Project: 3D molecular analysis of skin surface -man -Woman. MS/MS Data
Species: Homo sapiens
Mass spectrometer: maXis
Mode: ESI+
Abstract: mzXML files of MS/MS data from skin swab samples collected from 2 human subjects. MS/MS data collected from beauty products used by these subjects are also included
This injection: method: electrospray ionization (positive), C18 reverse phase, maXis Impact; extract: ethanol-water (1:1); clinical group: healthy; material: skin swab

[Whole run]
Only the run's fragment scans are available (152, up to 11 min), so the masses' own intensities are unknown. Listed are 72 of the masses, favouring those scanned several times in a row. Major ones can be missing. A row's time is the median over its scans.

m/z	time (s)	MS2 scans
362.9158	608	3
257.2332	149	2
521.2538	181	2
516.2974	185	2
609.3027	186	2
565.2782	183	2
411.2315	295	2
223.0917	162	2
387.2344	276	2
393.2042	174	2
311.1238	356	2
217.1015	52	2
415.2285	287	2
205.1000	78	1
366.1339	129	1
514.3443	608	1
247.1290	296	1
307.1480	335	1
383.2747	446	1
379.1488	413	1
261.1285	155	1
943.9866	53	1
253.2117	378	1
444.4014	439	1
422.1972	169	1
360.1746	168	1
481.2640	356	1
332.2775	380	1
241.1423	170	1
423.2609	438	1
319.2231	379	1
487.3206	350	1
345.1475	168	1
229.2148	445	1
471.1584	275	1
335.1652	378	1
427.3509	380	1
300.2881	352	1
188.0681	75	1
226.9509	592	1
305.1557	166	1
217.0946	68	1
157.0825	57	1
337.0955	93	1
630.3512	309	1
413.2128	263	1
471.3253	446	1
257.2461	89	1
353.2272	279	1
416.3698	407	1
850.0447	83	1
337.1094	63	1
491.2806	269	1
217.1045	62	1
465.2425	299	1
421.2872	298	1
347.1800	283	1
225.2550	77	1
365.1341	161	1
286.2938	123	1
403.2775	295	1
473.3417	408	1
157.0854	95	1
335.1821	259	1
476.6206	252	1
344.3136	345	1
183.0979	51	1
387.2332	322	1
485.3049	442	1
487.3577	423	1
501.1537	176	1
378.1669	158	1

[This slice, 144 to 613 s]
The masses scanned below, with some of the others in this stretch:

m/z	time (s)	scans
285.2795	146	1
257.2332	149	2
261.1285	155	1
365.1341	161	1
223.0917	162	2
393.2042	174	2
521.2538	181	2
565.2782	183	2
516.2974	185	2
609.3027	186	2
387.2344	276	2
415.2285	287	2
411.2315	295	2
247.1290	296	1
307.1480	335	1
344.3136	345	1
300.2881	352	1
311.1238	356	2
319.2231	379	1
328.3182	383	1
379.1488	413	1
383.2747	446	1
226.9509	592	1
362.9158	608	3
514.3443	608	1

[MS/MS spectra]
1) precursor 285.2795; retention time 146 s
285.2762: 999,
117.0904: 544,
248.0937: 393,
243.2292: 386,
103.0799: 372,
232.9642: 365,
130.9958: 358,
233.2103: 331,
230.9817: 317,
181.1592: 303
Tentative composition C18H37O2+. Some main peaks are unassigned, so the spectrum may be mixed.

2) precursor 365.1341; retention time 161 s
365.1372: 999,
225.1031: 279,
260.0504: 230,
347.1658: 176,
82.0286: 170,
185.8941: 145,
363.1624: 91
The ion is C20H22NaO5+. Another ion of the same compound would help confirm this. Some main peaks are unassigned, so the spectrum may be mixed.

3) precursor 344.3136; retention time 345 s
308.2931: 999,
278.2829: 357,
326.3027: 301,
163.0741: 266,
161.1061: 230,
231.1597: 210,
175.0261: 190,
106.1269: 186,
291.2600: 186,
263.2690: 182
Tentative composition C20H42NO3+. This scan alone may not settle the call. Some main peaks are unassigned, so the spectrum may be mixed.

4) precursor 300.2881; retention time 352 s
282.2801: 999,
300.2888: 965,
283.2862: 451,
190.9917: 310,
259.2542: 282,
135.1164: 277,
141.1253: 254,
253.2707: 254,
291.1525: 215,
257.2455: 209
Ion C18H38NO2+, likely [M+H]+ of C18H37NO2; structure open.
Peak assignments:
300.2888 C18H38NO2+ precursor
282.2801 C18H36NO+
257.2455 C16H33O2+
135.1164 C10H15+

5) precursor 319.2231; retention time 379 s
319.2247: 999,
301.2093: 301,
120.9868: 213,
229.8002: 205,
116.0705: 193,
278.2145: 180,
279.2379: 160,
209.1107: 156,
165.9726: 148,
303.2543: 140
Tentative composition C18H32NaO3+. Another ion of the same compound would help confirm this.

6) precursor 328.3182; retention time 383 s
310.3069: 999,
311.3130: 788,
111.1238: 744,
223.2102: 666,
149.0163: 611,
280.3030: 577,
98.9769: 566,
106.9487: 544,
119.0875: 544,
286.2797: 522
Tentative composition C20H42NO2+. This scan alone may not settle the call. Some main peaks are unassigned, so the spectrum may be mixed.

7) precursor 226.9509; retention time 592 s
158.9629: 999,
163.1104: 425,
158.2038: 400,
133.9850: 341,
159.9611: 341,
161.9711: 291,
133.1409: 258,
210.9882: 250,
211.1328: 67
Reads as salt cluster ion. This scan alone may not settle the call.

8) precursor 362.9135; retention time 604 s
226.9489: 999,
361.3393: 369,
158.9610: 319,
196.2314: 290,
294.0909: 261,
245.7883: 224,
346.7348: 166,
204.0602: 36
Reads as inorganic or metal-containing ion. This scan alone may not settle the call.

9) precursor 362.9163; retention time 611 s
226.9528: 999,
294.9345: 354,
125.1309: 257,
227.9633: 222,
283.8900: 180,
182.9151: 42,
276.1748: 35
Reads as inorganic or metal-containing ion.

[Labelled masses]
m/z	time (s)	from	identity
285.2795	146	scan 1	tentatively C18H37O2+ (the spectrum may be mixed)
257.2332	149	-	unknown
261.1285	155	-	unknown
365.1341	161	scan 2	probably C20H22NaO5+ (the spectrum may be mixed)
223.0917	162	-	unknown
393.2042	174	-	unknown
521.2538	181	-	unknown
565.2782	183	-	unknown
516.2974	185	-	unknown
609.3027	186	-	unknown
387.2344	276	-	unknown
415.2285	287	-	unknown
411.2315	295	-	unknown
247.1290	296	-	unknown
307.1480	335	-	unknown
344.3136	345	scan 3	tentatively C20H42NO3+ (the spectrum may be mixed)
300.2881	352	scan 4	probably C18H37NO2 [M+H]+
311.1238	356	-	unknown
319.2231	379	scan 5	tentatively C18H32NaO3+
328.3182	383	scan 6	tentatively C20H42NO2+ (the spectrum may be mixed)
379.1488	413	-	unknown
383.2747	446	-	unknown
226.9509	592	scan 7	probably a salt cluster ion
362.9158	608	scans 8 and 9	probably an inorganic or metal-containing ion
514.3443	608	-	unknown